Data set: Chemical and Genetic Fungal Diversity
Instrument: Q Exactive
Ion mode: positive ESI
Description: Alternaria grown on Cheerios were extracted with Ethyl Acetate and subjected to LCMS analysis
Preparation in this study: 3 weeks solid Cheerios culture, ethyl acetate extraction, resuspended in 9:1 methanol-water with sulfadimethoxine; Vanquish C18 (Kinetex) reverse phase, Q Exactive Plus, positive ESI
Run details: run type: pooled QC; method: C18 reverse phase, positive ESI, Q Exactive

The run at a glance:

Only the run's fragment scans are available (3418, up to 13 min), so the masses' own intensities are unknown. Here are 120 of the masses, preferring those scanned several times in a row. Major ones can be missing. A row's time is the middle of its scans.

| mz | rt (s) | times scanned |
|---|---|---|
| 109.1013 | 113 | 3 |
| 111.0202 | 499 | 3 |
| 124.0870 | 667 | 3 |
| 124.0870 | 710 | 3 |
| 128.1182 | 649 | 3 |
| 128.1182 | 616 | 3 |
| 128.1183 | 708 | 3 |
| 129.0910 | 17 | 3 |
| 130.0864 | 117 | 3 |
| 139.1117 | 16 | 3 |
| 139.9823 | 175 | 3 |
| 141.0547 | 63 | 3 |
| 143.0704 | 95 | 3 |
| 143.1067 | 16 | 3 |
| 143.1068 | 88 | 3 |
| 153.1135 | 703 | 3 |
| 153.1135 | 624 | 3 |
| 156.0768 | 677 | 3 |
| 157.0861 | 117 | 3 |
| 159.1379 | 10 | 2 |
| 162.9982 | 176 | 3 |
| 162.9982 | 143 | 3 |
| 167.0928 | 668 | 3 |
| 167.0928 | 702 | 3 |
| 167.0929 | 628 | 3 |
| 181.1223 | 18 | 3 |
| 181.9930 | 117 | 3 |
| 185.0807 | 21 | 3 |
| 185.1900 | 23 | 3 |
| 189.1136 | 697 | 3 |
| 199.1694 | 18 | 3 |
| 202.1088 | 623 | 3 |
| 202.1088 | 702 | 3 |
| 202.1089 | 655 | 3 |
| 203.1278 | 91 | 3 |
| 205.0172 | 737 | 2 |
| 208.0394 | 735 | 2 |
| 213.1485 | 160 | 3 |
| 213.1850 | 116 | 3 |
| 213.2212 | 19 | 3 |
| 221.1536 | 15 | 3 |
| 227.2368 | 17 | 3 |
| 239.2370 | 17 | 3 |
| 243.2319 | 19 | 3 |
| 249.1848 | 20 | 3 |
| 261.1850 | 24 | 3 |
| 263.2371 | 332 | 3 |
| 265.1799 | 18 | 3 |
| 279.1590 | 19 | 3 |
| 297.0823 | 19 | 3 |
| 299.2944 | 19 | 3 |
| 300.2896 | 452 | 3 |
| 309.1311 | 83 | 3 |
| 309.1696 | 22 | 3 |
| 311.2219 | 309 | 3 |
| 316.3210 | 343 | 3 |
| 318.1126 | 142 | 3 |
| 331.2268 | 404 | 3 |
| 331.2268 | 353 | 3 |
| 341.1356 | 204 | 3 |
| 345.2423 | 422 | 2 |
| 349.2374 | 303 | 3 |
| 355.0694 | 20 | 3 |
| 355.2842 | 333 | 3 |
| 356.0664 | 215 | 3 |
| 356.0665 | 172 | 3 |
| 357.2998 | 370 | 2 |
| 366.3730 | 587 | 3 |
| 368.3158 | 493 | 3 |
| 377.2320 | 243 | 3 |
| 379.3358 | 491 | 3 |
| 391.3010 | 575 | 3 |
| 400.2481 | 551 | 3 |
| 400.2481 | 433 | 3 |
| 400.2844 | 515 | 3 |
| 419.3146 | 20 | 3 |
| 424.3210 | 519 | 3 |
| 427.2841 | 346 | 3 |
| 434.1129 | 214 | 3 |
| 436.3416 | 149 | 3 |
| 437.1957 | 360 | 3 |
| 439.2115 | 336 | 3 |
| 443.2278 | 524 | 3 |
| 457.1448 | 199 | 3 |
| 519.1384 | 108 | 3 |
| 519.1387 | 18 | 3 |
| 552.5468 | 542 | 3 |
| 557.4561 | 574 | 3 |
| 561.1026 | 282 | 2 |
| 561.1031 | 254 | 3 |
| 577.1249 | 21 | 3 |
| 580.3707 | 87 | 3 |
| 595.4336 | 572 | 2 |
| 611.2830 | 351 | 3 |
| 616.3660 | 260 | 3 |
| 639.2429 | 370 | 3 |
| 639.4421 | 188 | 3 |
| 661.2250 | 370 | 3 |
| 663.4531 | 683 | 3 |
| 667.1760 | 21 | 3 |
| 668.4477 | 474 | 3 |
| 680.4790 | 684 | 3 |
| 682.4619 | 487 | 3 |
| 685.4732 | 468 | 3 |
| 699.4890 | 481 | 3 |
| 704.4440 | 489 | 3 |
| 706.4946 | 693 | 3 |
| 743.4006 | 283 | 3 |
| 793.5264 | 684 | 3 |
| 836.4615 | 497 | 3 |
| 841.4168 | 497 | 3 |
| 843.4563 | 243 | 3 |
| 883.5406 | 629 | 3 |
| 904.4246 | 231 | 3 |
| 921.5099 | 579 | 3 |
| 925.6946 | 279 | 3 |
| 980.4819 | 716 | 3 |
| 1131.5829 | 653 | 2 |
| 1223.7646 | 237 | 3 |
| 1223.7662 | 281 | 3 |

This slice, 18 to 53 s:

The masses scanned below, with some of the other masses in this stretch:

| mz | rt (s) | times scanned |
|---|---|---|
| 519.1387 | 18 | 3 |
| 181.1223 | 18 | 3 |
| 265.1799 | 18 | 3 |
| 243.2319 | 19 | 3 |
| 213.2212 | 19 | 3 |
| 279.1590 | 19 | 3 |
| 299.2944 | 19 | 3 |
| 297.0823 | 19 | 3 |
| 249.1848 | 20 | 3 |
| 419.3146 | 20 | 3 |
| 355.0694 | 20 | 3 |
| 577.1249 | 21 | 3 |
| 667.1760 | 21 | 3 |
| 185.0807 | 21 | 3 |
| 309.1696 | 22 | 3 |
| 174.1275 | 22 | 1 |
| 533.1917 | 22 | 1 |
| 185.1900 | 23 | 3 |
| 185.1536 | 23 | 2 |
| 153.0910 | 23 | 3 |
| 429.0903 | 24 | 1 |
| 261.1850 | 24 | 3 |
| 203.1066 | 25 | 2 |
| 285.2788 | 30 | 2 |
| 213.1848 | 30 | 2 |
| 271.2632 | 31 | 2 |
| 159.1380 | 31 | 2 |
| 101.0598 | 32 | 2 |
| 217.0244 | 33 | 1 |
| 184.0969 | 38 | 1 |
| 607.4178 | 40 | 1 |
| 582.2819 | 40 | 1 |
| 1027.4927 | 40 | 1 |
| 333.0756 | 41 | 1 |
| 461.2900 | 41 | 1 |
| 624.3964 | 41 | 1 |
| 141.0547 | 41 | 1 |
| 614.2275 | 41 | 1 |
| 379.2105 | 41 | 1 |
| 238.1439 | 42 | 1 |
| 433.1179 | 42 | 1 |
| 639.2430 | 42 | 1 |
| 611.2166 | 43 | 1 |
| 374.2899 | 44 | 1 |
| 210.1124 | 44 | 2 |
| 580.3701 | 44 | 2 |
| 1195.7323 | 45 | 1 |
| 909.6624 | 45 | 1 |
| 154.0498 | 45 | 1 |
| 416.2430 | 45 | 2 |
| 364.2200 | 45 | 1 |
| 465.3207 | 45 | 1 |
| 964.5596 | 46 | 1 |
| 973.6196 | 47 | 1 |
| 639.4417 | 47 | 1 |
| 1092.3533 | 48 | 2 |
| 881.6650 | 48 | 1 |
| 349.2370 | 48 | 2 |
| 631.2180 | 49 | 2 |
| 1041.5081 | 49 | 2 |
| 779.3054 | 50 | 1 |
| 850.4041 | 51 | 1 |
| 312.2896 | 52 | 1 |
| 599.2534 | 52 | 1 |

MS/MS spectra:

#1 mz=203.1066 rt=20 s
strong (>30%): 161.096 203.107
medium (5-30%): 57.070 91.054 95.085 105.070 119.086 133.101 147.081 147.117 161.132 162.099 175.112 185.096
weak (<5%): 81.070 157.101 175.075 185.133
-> Ion formula C13H15O2+; adduct and structure open. (p = 1.00).
Annotated peaks: 203.107 C13H15O2+ precursor; 185.096 C13H13O+; 175.112 C12H15O+; 175.075 C11H11O2+; 161.096 C11H13O+; 157.101 C12H13+; 147.117 C11H15+; 147.081 C10H11O+; 133.101 C10H13+; 119.086 C9H11+; 105.070 C8H9+; 95.085 C7H11+; 91.054 C7H7+; 57.070 C4H9+

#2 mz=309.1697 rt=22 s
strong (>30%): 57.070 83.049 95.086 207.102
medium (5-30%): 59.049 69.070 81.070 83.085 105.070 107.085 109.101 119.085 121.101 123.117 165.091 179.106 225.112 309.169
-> Ion formula C17H25O5+; adduct and structure open. (p = 0.99).
Annotated peaks: 309.169 C17H25O5+ precursor; 225.112 C12H17O4+; 207.102 C12H15O3+; 179.106 C11H15O2+; 165.091 C10H13O2+; 123.117 C9H15+; 119.085 C9H11+; 109.101 C8H13+; 107.085 C8H11+; 105.070 C8H9+; 95.086 C7H11+; 83.085 C6H11+; 83.049 C5H7O+; 81.070 C6H9+; 69.070 C5H9+; 59.049 C3H7O+; 57.070 C4H9+

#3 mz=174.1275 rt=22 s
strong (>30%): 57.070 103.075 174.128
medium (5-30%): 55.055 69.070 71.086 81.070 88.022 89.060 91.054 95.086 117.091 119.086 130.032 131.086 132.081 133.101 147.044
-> Best ion formula, uncertain: C12H16N+. (p = 0.79).
Annotated peaks: 174.128 C12H16N+ precursor; 133.101 C10H13+; 132.081 C9H10N+; 131.086 C10H11+; 119.086 C9H11+; 95.086 C7H11+; 91.054 C7H7+; 81.070 C6H9+; 71.086 C5H11+; 69.070 C5H9+; 57.070 C4H9+; 55.055 C4H7+

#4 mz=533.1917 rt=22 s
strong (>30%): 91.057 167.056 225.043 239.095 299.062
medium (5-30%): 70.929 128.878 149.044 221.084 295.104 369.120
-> Reads as siloxane background ion. (p = 0.95)

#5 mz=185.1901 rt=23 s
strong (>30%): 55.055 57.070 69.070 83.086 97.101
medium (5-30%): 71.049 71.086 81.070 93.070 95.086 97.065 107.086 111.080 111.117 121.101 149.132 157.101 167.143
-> Ion C12H25O+, likely [M+H]+ of C12H24O; structure open. (p = 0.92).
Annotated peaks: 111.117 C8H15+; 97.101 C7H13+; 95.086 C7H11+; 83.086 C6H11+; 81.070 C6H9+; 71.086 C5H11+; 71.049 C4H7O+; 69.070 C5H9+; 57.070 C4H9+; 55.055 C4H7+

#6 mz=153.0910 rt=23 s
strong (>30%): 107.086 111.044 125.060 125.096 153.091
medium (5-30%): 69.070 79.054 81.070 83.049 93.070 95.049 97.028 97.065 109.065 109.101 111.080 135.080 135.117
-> Ion formula C9H13O2+; adduct and structure open. (p = 1.00).
Annotated peaks: 153.091 C9H13O2+ precursor; 135.080 C9H11O+; 125.096 C8H13O+; 125.060 C7H9O2+; 111.080 C7H11O+; 111.044 C6H7O2+; 109.101 C8H13+; 109.065 C7H9O+; 107.086 C8H11+; 97.065 C6H9O+; 97.028 C5H5O2+; 95.049 C6H7O+; 93.070 C7H9+; 83.049 C5H7O+; 81.070 C6H9+; 79.054 C6H7+; 69.070 C5H9+

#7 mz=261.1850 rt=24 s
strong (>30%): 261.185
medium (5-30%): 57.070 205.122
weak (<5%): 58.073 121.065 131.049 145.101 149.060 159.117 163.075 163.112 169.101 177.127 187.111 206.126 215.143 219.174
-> Ion formula C17H25O2+; adduct and structure open. (p = 0.99).
Annotated peaks: 261.185 C17H25O2+ precursor; 219.174 C15H23O+; 205.122 C13H17O2+; 187.111 C13H15O+; 177.127 C12H17O+; 163.112 C11H15O+; 159.117 C12H15+; 149.060 C9H9O2+; 145.101 C11H13+; 131.049 C9H7O+; 57.070 C4H9+

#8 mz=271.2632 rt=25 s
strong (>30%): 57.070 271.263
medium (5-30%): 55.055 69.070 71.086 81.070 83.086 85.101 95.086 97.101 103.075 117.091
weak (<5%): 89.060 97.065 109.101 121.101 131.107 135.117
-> Ion C17H35O2+, likely [M+H]+ of C17H34O2; structure open. (p = 0.99). Likely class: Fatty Acyls.
Chance of each structure for C17H34O2 [M+H]+: Methyl hexadecanoate, CCCCCCCCCCCCCCCC(=O)OC, p=0.38; other, p=0.62
Annotated peaks: 271.263 C17H35O2+ precursor; 135.117 C10H15+; 131.107 C7H15O2+; 117.091 C6H13O2+; 109.101 C8H13+; 103.075 C5H11O2+; 97.101 C7H13+; 97.065 C6H9O+; 95.086 C7H11+; 85.101 C6H13+; 83.086 C6H11+; 81.070 C6H9+; 71.086 C5H11+; 69.070 C5H9+; 57.070 C4H9+; 55.055 C4H7+

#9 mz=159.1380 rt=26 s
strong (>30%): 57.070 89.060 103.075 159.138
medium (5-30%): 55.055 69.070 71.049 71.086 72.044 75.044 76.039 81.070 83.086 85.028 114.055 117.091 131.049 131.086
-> Ion C9H19O2+, likely [M+H]+ of C9H18O2; structure open. (p = 0.99).
Chance of each structure for C9H18O2 [M+H]+: Perlargonic acid, CCCCCCCCC(=O)O, p=0.11; 7-methyloctanoic acid, CC(C)CCCCCC(=O)O, p=0.09; 4-Methyl-octanoic Acid, CCCCC(C)CCC(=O)O, p=0.04; other, p=0.76
Annotated peaks: 159.138 C9H19O2+ precursor; 117.091 C6H13O2+; 103.075 C5H11O2+; 83.086 C6H11+; 81.070 C6H9+; 75.044 C3H7O2+; 71.086 C5H11+; 71.049 C4H7O+; 69.070 C5H9+; 57.070 C4H9+; 55.055 C4H7+

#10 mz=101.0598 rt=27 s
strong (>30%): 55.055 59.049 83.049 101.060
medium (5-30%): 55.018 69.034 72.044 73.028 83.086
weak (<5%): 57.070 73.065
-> Ion C5H9O2+, likely [M+H]+ of C5H8O2; structure open. (p = 0.96). Likely class: Lactones.
Chance of each structure for C5H8O2 [M+H]+: 5-valerolactone, O=C1CCCCO1, p=0.38; pent-2-enoic acid, CCC=CC(=O)O, p=0.09; 4-ethyloxetan-2-one, CCC1CC(=O)O1, p=0.05; other, p=0.48
Annotated peaks: 101.060 C5H9O2+ precursor; 83.049 C5H7O+; 73.028 C3H5O2+; 69.034 C4H5O+; 59.049 C3H7O+; 55.055 C4H7+; 55.018 C3H3O+

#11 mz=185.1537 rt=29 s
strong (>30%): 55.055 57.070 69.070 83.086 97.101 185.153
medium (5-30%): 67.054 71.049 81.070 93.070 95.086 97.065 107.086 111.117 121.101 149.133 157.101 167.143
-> Ion C11H21O2+, likely [M+H]+ of C11H20O2; structure open. (p = 0.83).
Annotated peaks: 185.153 C11H21O2+ precursor; 167.143 C11H19O+; 149.133 C11H17+; 111.117 C8H15+; 107.086 C8H11+; 97.101 C7H13+; 97.065 C6H9O+; 95.086 C7H11+; 93.070 C7H9+; 83.086 C6H11+; 81.070 C6H9+; 71.049 C4H7O+; 69.070 C5H9+; 67.054 C5H7+; 57.070 C4H9+; 55.055 C4H7+

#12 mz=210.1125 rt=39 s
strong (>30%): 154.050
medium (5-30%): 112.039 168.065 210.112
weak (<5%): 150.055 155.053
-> Ion formula C11H16NO3+; adduct and structure open. (p = 1.00).
Annotated peaks: 210.112 C11H16NO3+ precursor; 168.065 C8H10NO3+; 154.050 C7H8NO3+; 150.055 C8H8NO2+; 112.039 C5H6NO2+

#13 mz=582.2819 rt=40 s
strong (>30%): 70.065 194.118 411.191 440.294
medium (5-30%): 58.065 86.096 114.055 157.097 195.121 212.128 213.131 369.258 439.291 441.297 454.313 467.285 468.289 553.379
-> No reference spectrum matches. No confident formula. Low-mass fragments fit 157.097 C7H13N2O2+, 114.055 C5H8NO2+, 86.096 C5H12N+, 70.065 C4H8N+, 58.065 C3H8N+.

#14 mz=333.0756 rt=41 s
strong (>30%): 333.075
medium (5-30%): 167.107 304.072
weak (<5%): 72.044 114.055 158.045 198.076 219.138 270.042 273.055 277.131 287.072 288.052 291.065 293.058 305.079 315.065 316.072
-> Best ion formula, uncertain: C20H13O5+.

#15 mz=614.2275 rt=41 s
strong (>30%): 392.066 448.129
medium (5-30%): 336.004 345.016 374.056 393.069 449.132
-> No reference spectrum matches. Candidate ion formulas, none certain: C28H42NO10P2+, score 0.13.

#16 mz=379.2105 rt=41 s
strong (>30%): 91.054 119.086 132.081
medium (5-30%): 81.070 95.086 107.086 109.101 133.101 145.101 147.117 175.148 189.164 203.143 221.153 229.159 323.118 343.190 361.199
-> Ion C21H31O6+, likely [M+H]+ of C21H30O6; structure open. (p = 0.75).
Annotated peaks: 343.190 C21H27O4+; 229.159 C16H21O+; 221.153 C14H21O2+; 203.143 C14H19O+; 189.164 C14H21+; 175.148 C13H19+; 147.117 C11H15+; 145.101 C11H13+; 133.101 C10H13+; 119.086 C9H11+; 109.101 C8H13+; 107.086 C8H11+; 95.086 C7H11+; 91.054 C7H7+; 81.070 C6H9+

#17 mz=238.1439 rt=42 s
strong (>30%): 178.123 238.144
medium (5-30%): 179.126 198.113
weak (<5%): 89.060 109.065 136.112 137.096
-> Ion C13H20NO3+, likely [M+H]+ of C13H19NO3; structure open. (p = 0.75).
Annotated peaks: 238.144 C13H20NO3+ precursor; 198.113 C10H16NO3+; 178.123 C11H16NO+

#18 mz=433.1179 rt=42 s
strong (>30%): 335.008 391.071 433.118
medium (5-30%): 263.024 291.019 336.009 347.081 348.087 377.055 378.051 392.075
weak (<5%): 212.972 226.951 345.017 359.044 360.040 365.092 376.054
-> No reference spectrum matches. No confident formula. Losses from the precursor: C3H6 to 391.071, C4H8 to 377.055.

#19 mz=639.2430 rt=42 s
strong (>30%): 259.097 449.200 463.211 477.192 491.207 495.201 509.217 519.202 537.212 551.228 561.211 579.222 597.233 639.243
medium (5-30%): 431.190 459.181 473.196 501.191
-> [M+H]+ of C34H38O12; a weak lead is CC(=O)OC1(C)C(=O)C2=COC3(C=C2C(=C2C(=O)C(C)(OC(C)=O)C(=O)C4=COC5(CCCC(C)O5)CC42)C1=O)CCCC(C)O3 or something close to it. (p = 0.65).
Chance of each structure for C34H38O12 [M+H]+: CC(=O)OC1(C)C(=O)C2=COC3(C=C2C(=C2C(=O)C(C)(OC(C)=O)C(=O)C4=COC5(CCCC(C)O5)CC42)C1=O)CCCC(C)O3, p=0.36; Cochliodone H, CC(=O)OC1(C)C(=O)C2=COC(CCCC(C)O)=CC2=C(C2=C3CC4(CCCC(C)O4)OC=C3C(=O)C(C)(OC(C)=O)C2=O)C1=O, p=0.05; Cochliodone E, CC(=O)OC1(C)C(=O)C2=COC(CCCC(C)O)=CC2=C(C2=C3C=C(CCCC(C)O)OC=C3C(=O)C(C)(OC(C)=O)C2=O)C1=O, p=0.03; other, p=0.56
Annotated peaks: 639.243 C34H39O12+ precursor; 597.233 C32H37O11+; 579.222 C32H35O10+; 561.211 C32H33O9+; 551.228 C31H35O9+; 537.212 C30H33O9+; 519.202 C30H31O8+; 509.217 C29H33O8+; 501.191 C30H29O7+; 495.201 C28H31O8+; 491.207 C29H31O7+; 477.192 C28H29O7+; 473.196 C29H29O6+; 463.211 C28H31O6+; 459.181 C28H27O6+; 431.190 C20H31O10+; 259.097 C15H15O4+

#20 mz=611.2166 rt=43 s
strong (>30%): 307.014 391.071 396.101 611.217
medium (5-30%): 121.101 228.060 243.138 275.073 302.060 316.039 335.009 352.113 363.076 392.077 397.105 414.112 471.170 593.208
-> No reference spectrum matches. Candidate ion formulas, none certain: C30H35N4O8S+, score 0.20. Losses from the precursor: H2O to 593.208.

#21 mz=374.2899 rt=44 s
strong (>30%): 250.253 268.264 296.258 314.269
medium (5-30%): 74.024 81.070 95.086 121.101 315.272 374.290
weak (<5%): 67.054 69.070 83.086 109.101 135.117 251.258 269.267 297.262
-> Ion C20H40NO5+, likely [M+H]+ of C20H39NO5; structure open. (p = 0.96). Likely class: Carboxylic acids and derivatives.
Chance of each structure for C20H39NO5 [M+H]+: CCCCCCCCCCCCCC(CC(O)C(N)C(=O)O)OC(C)=O (in silico), p=0.12; other, p=0.88
Annotated peaks: 374.290 C20H40NO5+ precursor; 314.269 C18H36NO3+; 296.258 C18H34NO2+; 268.264 C17H34NO+; 250.253 C17H32N+; 135.117 C10H15+; 95.086 C7H11+; 81.070 C6H9+; 74.024 C2H4NO2+; 69.070 C5H9+

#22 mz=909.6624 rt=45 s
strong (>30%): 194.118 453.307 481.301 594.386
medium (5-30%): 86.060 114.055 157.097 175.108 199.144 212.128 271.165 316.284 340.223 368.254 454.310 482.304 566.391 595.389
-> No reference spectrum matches. No confident formula. Low-mass fragments fit 157.097 C7H13N2O2+, 114.055 C5H8NO2+, 86.060 C4H8NO+.

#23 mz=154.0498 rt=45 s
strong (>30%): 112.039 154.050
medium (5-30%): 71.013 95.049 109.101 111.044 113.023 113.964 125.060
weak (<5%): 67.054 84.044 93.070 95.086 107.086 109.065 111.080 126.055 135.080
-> Ion formula C7H8NO3+; adduct and structure open. (p = 0.97).
Annotated peaks: 154.050 C7H8NO3+ precursor; 126.055 C6H8NO2+; 113.023 C5H5O3+; 112.039 C5H6NO2+; 111.044 C6H7O2+; 95.049 C6H7O+; 84.044 C4H6NO+; 71.013 C3H3O2+; 67.054 C5H7+

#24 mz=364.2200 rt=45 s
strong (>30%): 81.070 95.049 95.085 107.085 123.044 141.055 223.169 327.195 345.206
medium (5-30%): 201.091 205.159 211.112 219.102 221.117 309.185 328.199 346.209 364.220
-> Ion C21H31O5+, likely [M+H]+ of C21H30O5; structure open. The selected precursor is its M+1 isotope peak. (p = 0.85)

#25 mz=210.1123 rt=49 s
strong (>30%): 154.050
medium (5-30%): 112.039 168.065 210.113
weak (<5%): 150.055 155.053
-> Ion C11H16NO3+, likely [M+H]+ of C11H15NO3; structure open. (p = 0.88).
Annotated peaks: 210.113 C11H16NO3+ precursor; 168.065 C8H10NO3+; 154.050 C7H8NO3+; 150.055 C8H8NO2+; 112.039 C5H6NO2+

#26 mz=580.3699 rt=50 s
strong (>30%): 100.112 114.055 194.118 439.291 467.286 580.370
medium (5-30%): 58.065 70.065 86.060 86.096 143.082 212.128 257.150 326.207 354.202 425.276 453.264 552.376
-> Ion formula C29H50N5O7+; adduct and structure open. (p = 1.00). Likely class: Peptidomimetics.
Annotated peaks: 580.370 C29H50N5O7+ precursor; 552.376 C28H50N5O6+; 467.286 C23H39N4O6+; 439.291 C22H39N4O5+; 425.276 C21H37N4O5+; 354.202 C17H28N3O5+; 326.207 C16H28N3O4+; 257.150 C12H21N2O4+; 212.128 C11H18NO3+; 194.118 C11H16NO2+; 143.082 C6H11N2O2+; 114.055 C5H8NO2+; 100.112 C6H14N+; 86.096 C5H12N+; 86.060 C4H8NO+; 70.065 C4H8N+; 58.065 C3H8N+

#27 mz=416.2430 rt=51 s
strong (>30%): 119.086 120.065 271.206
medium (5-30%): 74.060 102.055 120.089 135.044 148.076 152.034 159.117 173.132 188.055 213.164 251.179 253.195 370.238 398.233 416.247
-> Ion C24H34NO5+, likely [M+H]+ of C24H33NO5; structure open. (p = 0.90).
Annotated peaks: 416.247 C24H34NO5+ precursor; 398.233 C24H32NO4+; 370.238 C23H32NO3+; 271.206 C19H27O+; 253.195 C19H25+; 251.179 C19H23+; 213.164 C16H21+; 188.055 C7H10NO5+; 173.132 C13H17+; 159.117 C12H15+; 152.034 C7H6NO3+; 148.076 C9H10NO+; 135.044 C8H7O2+; 120.065 C4H10NO3+; 119.086 C9H11+; 102.055 C4H8NO2+; 74.060 C3H8NO+

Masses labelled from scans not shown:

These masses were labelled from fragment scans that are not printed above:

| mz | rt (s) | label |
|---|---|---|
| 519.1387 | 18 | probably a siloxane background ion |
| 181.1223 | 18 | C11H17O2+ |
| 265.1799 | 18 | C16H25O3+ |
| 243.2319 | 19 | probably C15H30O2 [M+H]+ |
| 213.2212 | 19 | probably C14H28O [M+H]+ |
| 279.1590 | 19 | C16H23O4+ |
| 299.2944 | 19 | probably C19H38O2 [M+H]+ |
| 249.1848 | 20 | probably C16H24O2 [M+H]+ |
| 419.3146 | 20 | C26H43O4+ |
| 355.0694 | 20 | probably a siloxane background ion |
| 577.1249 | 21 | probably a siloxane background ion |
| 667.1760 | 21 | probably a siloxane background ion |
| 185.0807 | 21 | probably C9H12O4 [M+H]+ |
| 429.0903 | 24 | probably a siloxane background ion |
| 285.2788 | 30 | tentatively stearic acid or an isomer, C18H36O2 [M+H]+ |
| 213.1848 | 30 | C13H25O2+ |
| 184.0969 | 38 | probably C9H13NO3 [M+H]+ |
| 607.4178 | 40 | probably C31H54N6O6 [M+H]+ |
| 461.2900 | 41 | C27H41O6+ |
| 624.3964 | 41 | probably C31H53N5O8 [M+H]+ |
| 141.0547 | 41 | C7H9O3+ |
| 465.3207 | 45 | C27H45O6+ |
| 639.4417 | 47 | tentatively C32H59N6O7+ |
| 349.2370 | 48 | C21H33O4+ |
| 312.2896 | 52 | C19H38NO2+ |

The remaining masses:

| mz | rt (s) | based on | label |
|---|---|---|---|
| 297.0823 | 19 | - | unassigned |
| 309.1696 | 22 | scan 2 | C17H25O5+ |
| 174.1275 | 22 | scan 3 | tentatively C12H16N+ |
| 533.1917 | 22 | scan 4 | probably a siloxane background ion |
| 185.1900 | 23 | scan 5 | probably C12H24O [M+H]+ |
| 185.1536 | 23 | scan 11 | probably C11H20O2 [M+H]+ |
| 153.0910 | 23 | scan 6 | C9H13O2+ |
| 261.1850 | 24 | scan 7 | C17H25O2+ |
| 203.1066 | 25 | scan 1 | C13H15O2+ |
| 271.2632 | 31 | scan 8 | probably C17H34O2 [M+H]+ |
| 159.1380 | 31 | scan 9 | probably C9H18O2 [M+H]+ |
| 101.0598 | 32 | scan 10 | probably C5H8O2 [M+H]+ |
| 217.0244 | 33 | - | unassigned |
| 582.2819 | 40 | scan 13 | unassigned |
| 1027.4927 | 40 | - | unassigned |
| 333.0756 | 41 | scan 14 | tentatively C20H13O5+ |
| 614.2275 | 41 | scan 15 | unassigned |
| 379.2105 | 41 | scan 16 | probably C21H30O6 [M+H]+ |
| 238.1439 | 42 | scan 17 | probably C13H19NO3 [M+H]+ |
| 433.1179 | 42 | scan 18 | unassigned |
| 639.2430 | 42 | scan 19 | tentatively CC(=O)OC1(C)C(=O)C2=COC3(C=C2C(=C2C(=O)C(C)(OC(C)=O)C(=O)C4=COC5(CCCC(C)O5)CC42)C1=O)CCCC(C)O3 or an isomer, C34H38O12 [M+H]+ |
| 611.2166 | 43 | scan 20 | unassigned |
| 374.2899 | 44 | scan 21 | probably C20H39NO5 [M+H]+ |
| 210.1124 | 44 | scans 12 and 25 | probably C11H15NO3 [M+H]+ |
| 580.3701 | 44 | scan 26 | C29H50N5O7+ |
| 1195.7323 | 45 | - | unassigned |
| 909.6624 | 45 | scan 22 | unassigned |
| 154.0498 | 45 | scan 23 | C7H8NO3+ |
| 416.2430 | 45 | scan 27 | probably C24H33NO5 [M+H]+ |
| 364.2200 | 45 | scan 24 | perhaps an isotope peak of C21H31O5+ |
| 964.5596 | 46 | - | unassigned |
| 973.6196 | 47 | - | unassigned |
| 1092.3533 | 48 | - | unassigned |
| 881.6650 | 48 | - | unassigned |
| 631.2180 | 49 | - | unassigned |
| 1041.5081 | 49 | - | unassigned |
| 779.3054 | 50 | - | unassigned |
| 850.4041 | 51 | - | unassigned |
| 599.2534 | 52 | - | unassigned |